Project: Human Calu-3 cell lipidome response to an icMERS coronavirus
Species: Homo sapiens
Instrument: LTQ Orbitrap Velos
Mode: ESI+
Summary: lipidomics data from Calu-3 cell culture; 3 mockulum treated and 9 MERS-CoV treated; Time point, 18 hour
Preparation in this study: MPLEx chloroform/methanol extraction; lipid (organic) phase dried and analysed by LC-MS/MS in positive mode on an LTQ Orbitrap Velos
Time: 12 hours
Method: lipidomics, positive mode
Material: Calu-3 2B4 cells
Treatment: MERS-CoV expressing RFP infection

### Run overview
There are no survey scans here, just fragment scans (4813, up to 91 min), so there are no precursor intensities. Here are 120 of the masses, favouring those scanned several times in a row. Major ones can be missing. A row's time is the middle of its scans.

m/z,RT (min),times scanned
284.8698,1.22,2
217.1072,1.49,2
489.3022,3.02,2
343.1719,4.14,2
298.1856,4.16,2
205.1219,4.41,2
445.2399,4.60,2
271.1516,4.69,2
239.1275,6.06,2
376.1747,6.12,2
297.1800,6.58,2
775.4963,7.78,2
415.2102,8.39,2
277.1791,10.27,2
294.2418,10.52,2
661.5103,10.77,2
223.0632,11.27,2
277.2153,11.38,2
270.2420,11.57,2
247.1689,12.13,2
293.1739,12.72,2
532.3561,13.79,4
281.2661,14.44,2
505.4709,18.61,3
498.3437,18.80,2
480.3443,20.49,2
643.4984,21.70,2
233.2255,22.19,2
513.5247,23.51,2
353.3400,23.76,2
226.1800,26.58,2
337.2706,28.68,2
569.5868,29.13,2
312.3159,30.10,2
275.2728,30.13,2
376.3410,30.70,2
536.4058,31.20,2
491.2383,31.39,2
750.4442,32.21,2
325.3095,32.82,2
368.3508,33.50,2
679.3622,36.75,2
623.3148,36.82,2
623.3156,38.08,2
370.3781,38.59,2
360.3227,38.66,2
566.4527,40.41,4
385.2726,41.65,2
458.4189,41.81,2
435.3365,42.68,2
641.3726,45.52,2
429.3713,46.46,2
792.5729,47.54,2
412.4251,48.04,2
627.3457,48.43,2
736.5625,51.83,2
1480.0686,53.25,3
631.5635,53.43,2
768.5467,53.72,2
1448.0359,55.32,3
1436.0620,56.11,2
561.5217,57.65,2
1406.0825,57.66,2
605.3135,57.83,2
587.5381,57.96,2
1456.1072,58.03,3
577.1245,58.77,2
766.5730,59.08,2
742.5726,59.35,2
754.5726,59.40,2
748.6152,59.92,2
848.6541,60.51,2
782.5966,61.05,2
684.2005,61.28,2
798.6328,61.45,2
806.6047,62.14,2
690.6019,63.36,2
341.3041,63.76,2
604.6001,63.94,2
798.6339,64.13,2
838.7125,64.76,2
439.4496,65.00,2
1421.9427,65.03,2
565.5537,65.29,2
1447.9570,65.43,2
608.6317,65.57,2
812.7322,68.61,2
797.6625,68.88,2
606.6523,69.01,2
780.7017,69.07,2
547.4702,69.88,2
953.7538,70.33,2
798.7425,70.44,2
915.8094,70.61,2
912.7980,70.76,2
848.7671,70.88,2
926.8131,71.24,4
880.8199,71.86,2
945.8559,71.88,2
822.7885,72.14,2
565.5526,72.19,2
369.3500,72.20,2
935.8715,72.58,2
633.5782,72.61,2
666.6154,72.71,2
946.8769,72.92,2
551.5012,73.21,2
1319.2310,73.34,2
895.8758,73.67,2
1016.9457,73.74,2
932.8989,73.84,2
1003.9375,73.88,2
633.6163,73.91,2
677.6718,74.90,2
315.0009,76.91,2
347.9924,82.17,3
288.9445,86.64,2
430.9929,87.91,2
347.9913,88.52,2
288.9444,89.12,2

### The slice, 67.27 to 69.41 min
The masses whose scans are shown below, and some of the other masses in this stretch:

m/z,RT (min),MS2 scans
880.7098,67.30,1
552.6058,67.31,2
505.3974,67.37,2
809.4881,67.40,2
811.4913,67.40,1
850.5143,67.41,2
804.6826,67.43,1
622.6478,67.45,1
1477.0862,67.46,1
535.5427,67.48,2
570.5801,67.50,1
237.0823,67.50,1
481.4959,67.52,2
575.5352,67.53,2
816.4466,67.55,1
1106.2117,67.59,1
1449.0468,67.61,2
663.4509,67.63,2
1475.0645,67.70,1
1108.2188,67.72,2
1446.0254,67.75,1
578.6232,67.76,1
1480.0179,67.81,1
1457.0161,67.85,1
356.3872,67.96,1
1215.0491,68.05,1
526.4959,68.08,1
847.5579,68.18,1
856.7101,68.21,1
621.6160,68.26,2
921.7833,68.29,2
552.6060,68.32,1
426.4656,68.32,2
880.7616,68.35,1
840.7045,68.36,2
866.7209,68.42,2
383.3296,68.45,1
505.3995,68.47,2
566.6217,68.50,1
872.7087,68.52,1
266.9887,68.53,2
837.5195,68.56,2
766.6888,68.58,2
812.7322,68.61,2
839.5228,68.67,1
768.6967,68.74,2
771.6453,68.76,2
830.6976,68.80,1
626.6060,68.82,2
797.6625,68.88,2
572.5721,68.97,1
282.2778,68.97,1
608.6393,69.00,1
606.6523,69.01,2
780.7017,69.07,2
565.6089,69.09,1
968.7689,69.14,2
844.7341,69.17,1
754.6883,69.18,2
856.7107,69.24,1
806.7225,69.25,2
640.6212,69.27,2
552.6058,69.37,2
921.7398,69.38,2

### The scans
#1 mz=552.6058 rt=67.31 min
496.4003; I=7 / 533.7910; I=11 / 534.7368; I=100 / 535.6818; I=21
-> Best ion formula, uncertain: C37H78NO+.

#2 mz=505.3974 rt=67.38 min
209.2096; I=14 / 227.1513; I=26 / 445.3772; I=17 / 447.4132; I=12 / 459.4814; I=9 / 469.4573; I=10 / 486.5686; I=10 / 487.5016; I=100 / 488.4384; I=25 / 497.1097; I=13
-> Best ion formula, uncertain: C30H53N2O4+. This scan alone may not settle the call.

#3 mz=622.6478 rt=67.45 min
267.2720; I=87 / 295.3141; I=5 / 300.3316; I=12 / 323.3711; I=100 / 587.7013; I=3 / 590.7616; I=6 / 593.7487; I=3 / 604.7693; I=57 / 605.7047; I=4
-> Best ion formula, uncertain: C41H84NO2+. This scan alone may not settle the call. Much of the strong signal is not assigned to this ion.

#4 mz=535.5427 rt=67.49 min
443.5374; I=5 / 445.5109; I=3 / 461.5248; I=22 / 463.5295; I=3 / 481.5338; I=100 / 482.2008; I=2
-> Likely inorganic or metal-containing ion. This scan alone may not settle the call. Estimated probability 0.78.

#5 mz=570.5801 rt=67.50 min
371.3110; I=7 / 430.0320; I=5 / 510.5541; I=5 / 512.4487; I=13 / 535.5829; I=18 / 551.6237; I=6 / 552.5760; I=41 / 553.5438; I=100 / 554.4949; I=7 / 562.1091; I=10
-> Best ion formula, uncertain: C36H76NO3+.

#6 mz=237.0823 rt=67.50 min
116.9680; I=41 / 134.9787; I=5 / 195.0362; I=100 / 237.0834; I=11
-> Likely inorganic or metal-containing ion. Estimated probability 0.93.

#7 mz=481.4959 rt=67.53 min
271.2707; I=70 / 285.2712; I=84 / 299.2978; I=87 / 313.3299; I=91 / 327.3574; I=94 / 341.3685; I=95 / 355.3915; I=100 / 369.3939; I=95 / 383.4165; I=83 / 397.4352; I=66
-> Best ion formula, uncertain: C32H65O2+. This scan alone may not settle the call. Much of the strong signal is not assigned to this ion.

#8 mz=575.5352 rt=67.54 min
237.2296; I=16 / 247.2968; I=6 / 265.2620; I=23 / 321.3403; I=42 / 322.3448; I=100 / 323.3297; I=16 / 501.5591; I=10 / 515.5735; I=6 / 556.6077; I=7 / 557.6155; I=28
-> Best ion formula, uncertain: C36H72NaO3+. Another ion of the same compound would help confirm this.

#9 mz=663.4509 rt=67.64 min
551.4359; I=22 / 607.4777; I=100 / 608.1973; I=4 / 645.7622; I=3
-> Composition C42H64O4P+; not identified further. This scan alone may not settle the call.

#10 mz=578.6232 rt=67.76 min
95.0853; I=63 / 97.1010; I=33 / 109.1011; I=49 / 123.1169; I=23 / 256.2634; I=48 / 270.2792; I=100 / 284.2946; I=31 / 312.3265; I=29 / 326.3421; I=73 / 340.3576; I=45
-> Likely formula C39H79NO ([M+H]+, ion C39H80NO+). Estimated probability 0.97. Class: Fatty Acyls.
Chance of each structure for C39H79NO [M+H]+: 0.15 N-octadecylhenicosanamide, CCCCCCCCCCCCCCCCCCCCC(=O)NCCCCCCCCCCCCCCCCCC; 0.09 nonatriacontanamide, CCCCCCCCCCCCCCCCCCCCCCCCCCCCCCCCCCCCCCC(N)=O; 0.76 other
Fragment ions: m/z 340.3576 C22H46NO+; m/z 326.3421 C21H44NO+; m/z 312.3265 C20H42NO+; m/z 284.2946 C18H38NO+; m/z 270.2792 C17H36NO+; m/z 256.2634 C16H34NO+; m/z 123.1169 C9H15+; m/z 109.1011 C8H13+; m/z 97.1010 C7H13+; m/z 95.0853 C7H11+

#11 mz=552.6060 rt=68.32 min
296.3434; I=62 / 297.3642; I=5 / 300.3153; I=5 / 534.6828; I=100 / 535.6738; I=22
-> Best ion formula, uncertain: C37H78NO+.

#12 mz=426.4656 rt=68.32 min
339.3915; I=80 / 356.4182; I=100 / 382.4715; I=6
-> Composition C28H60NO+; not identified further. This scan alone may not settle the call. Much of the strong signal is not assigned to this ion.

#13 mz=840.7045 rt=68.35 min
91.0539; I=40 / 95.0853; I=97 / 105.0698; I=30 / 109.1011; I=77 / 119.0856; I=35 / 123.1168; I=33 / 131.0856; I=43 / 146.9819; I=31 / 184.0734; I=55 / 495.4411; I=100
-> triacylglycerol; TG 50:6; C53H90O6; [M+NH4]+. Sum composition; the individual chains are not resolved.
Fragment ions: m/z 495.4411 C31H59O4+; m/z 131.0856 C10H11+; m/z 123.1168 C9H15+; m/z 119.0856 C9H11+; m/z 109.1011 C8H13+; m/z 105.0698 C8H9+; m/z 95.0853 C7H11+; m/z 91.0539 C7H7+

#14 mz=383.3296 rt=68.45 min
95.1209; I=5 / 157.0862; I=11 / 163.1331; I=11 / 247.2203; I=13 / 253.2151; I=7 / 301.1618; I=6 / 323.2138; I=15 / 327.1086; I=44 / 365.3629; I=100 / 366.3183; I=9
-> Low-mass fragments fit 163.1331 C8H19O3+, 157.0862 C8H13O3+.

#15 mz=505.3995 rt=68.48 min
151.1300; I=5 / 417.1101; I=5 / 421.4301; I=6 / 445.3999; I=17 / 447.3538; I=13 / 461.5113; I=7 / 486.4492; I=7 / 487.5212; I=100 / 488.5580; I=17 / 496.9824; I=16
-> Best ion formula, uncertain: C30H53N2O4+. This scan alone may not settle the call.

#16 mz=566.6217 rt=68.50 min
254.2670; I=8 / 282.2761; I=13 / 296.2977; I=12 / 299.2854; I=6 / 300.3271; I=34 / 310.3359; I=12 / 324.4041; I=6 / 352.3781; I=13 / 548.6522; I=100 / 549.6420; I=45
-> Best ion formula, uncertain: C38H80NO+.

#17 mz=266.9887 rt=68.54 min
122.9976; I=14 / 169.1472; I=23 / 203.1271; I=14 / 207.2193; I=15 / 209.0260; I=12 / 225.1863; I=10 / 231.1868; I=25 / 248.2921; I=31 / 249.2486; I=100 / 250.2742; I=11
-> Likely inorganic or metal-containing ion. This scan alone may not settle the call. Estimated probability 0.78.

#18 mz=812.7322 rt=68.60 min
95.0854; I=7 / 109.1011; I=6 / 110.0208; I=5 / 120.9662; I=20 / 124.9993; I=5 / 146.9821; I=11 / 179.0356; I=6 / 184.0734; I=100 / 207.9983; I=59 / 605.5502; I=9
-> Low-mass fragments fit 109.1011 C8H13+, 95.0854 C7H11+.

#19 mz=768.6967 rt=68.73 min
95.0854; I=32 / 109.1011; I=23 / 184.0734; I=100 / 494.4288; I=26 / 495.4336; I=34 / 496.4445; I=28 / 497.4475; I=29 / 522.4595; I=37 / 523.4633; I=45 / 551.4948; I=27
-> Low-mass fragments fit 109.1011 C8H13+, 95.0854 C7H11+.

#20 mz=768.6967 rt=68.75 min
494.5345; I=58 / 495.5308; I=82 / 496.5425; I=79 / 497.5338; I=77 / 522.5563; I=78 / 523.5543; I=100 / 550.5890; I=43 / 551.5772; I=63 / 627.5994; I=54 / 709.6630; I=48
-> Composition C47H92NO6+; not identified further. The selected precursor is its M+2 isotope peak.

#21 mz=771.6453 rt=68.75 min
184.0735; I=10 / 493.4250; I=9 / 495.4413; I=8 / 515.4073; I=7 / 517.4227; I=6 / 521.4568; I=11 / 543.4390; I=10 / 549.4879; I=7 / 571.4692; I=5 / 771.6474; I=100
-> No annotation.

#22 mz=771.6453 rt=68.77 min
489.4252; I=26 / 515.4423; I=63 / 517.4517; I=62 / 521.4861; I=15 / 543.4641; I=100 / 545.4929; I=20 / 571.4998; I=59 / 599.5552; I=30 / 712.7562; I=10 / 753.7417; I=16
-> Likely formula C47H88O6 ([M+Na]+, ion C47H88NaO6+). This scan alone may not settle the call. Estimated probability 0.89.
Fragment ions: m/z 599.5552 C44H71+; m/z 543.4641 C32H63O6+; m/z 515.4423 C32H60NaO3+

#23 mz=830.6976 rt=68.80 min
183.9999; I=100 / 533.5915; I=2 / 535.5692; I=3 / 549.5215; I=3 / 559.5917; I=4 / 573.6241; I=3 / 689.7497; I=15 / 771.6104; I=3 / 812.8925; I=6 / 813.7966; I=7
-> Best ion formula, uncertain: C48H97NO7P+. This scan alone may not settle the call. Estimated probability 0.72.
Fragment ions: m/z 183.9999 C3H7NO6P+

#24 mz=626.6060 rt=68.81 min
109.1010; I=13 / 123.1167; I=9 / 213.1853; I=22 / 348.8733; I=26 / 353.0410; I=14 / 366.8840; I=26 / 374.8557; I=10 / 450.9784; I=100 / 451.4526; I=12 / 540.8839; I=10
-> Best ion formula, uncertain: C39H80NO4+. This scan alone may not settle the call.

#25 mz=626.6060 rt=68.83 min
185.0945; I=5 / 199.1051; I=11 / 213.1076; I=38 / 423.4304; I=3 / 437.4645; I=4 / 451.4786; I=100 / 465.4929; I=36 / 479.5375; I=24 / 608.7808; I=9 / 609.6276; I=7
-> Best ion formula, uncertain: C39H80NO4+. This scan alone may not settle the call.

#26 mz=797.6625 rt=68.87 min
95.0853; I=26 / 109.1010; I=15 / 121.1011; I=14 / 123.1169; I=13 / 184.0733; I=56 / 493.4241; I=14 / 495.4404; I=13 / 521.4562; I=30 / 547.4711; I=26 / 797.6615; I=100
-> Low-mass fragments fit 123.1169 C9H15+, 121.1011 C9H13+, 109.1010 C8H13+, 95.0853 C7H11+.

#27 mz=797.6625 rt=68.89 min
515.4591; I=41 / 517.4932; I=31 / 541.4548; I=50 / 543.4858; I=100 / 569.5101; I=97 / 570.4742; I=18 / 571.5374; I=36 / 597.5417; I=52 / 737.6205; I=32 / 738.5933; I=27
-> Best ion formula, uncertain: C49H90NaO6+. This scan alone may not settle the call.

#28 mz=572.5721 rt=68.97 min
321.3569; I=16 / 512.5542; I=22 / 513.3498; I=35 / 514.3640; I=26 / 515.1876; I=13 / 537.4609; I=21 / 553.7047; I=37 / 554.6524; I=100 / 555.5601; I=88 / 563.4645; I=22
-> Best ion formula, uncertain: C37H75NNaO+. Another ion of the same compound would help confirm this.

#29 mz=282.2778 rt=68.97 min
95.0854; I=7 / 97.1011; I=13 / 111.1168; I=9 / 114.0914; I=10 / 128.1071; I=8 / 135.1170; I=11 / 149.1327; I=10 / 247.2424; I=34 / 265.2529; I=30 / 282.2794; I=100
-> Tentatively the lipid FA 18:1 amide (C18H35NO, [M+H]+). Estimated probability 0.61.
Fragment ions: m/z 282.2794 C18H36NO+ (precursor); m/z 265.2529 C18H33O+; m/z 247.2424 C18H31+; m/z 149.1327 C11H17+; m/z 135.1170 C10H15+; m/z 128.1071 C7H14NO+; m/z 114.0914 C6H12NO+; m/z 111.1168 C8H15+; m/z 97.1011 C7H13+; m/z 95.0854 C7H11+

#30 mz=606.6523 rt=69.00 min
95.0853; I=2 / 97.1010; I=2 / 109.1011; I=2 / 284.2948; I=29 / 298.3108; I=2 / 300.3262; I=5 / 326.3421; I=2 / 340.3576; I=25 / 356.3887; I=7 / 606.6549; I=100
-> Best ion formula, uncertain: C41H84NO+. Estimated probability 0.67.
Chance of each structure for C41H83NO [M+H]+: 0.07 CCCCCCCCCCCCCCCCCCCCCC(=O)NCCCCCCCCCCCCCCCCCCC (in silico); 0.05 CCCCCCCCCCCCCCCCCCCCCCCNC(=O)CCCCCCCCCCCCCCCCC (in silico); 0.88 other
Fragment ions: m/z 606.6549 C41H84NO+ (precursor); m/z 356.3887 C23H50NO+; m/z 340.3576 C22H46NO+; m/z 326.3421 C21H44NO+; m/z 300.3262 C19H42NO+; m/z 298.3108 C19H40NO+; m/z 284.2948 C18H38NO+; m/z 109.1011 C8H13+; m/z 97.1010 C7H13+; m/z 95.0853 C7H11+

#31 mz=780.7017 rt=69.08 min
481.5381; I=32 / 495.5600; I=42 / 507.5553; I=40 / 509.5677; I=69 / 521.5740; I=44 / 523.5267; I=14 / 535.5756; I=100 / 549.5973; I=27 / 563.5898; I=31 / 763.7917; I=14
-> Composition C48H94NO6+; not identified further. This scan alone may not settle the call.

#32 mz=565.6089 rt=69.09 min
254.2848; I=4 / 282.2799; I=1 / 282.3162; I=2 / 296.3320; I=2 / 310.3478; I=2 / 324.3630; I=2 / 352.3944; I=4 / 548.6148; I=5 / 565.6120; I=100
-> Composition C38H78NO+; not identified further. The selected precursor is its M+1 isotope peak. Estimated probability 0.94.

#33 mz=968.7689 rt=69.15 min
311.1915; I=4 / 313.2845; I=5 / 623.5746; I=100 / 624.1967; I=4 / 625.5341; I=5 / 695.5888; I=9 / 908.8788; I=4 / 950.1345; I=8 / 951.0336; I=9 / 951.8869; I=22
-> Best ion formula, uncertain: C63H102NO6+.
Fragment ions: m/z 625.5341 C45H69O+; m/z 623.5746 C43H75O2+

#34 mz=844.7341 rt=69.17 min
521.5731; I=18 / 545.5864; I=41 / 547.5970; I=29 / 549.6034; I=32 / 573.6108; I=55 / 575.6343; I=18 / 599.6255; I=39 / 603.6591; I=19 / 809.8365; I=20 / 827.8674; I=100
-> Best ion formula, uncertain: C53H98NO6+. This scan alone may not settle the call.

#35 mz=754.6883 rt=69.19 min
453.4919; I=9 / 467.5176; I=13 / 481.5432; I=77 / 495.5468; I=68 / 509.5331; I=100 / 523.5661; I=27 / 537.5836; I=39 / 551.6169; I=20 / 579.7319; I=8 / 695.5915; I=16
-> Best ion formula, uncertain: C46H92NO6+.

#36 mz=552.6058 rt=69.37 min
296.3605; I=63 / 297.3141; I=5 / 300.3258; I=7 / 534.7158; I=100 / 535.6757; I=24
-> Best ion formula, uncertain: C37H78NO+.

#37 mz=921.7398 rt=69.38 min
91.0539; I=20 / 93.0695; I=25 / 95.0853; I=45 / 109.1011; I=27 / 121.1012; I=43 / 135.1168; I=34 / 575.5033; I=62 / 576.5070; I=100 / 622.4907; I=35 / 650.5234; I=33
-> Low-mass fragments fit 135.1168 C10H15+, 121.1012 C9H13+, 109.1011 C8H13+, 95.0853 C7H11+, 93.0695 C7H9+, 91.0539 C7H7+. Commonly read as 91.0539 (benzyl or tropylium), though other structures fit.

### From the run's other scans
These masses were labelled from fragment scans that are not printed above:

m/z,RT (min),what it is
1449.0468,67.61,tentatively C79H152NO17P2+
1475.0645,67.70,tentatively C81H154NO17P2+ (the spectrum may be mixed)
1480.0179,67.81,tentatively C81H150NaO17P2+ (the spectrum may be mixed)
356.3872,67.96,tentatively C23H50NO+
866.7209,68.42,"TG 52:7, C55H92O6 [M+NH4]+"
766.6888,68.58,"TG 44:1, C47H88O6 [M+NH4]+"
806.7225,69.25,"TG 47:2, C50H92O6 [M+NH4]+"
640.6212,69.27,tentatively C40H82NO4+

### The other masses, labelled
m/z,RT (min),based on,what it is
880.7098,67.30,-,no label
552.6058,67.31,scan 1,tentatively C37H78NO+
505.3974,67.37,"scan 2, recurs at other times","tentatively C30H53N2O4+ (perhaps background, or a peak's tail)"
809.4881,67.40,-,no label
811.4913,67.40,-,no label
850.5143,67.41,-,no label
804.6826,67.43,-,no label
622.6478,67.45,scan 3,tentatively C41H84NO2+ (the spectrum may be mixed)
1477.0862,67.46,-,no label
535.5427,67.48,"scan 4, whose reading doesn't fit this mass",no label
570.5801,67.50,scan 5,tentatively C36H76NO3+
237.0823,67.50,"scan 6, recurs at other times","probably an inorganic or metal-containing ion (perhaps background, or a peak's tail)"
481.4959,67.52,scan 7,tentatively C32H65O2+ (the spectrum may be mixed)
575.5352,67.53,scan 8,tentatively C36H72NaO3+
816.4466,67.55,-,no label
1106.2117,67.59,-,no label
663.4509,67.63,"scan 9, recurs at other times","probably C42H64O4P+ (perhaps background, or a peak's tail)"
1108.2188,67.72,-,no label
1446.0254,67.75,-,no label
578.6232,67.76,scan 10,probably C39H79NO [M+H]+
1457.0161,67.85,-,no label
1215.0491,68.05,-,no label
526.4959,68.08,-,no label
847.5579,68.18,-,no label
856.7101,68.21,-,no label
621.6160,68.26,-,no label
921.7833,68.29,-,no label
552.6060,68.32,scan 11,tentatively C37H78NO+
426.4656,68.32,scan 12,probably C28H60NO+ (the spectrum may be mixed)
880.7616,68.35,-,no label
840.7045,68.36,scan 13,"TG 50:6, C53H90O6 [M+NH4]+"
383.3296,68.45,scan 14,no label
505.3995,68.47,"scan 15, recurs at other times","tentatively C30H53N2O4+ (perhaps background, or a peak's tail)"
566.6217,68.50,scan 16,tentatively C38H80NO+
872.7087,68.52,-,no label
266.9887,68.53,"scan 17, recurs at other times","probably an inorganic or metal-containing ion (perhaps background, or a peak's tail)"
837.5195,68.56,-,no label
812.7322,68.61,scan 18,no label
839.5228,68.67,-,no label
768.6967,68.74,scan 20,perhaps an isotope peak of C47H92NO6+
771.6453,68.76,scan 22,probably C47H88O6 [M+Na]+
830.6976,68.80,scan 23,tentatively C48H97NO7P+
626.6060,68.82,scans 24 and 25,tentatively C39H80NO4+
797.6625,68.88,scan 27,tentatively C49H90NaO6+
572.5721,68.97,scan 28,tentatively C37H75NNaO+
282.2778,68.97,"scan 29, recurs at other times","tentatively FA 18:1 amide, C18H35NO [M+H]+, usually a lab contaminant (perhaps background, or a peak's tail)"
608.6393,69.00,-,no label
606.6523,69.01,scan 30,tentatively C41H84NO+
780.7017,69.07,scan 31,probably C48H94NO6+
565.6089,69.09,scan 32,perhaps an isotope peak of C38H78NO+
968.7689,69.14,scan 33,tentatively C63H102NO6+
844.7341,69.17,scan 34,tentatively C53H98NO6+
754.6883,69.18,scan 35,tentatively C46H92NO6+
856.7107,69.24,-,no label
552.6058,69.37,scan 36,tentatively C37H78NO+
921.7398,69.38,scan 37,no label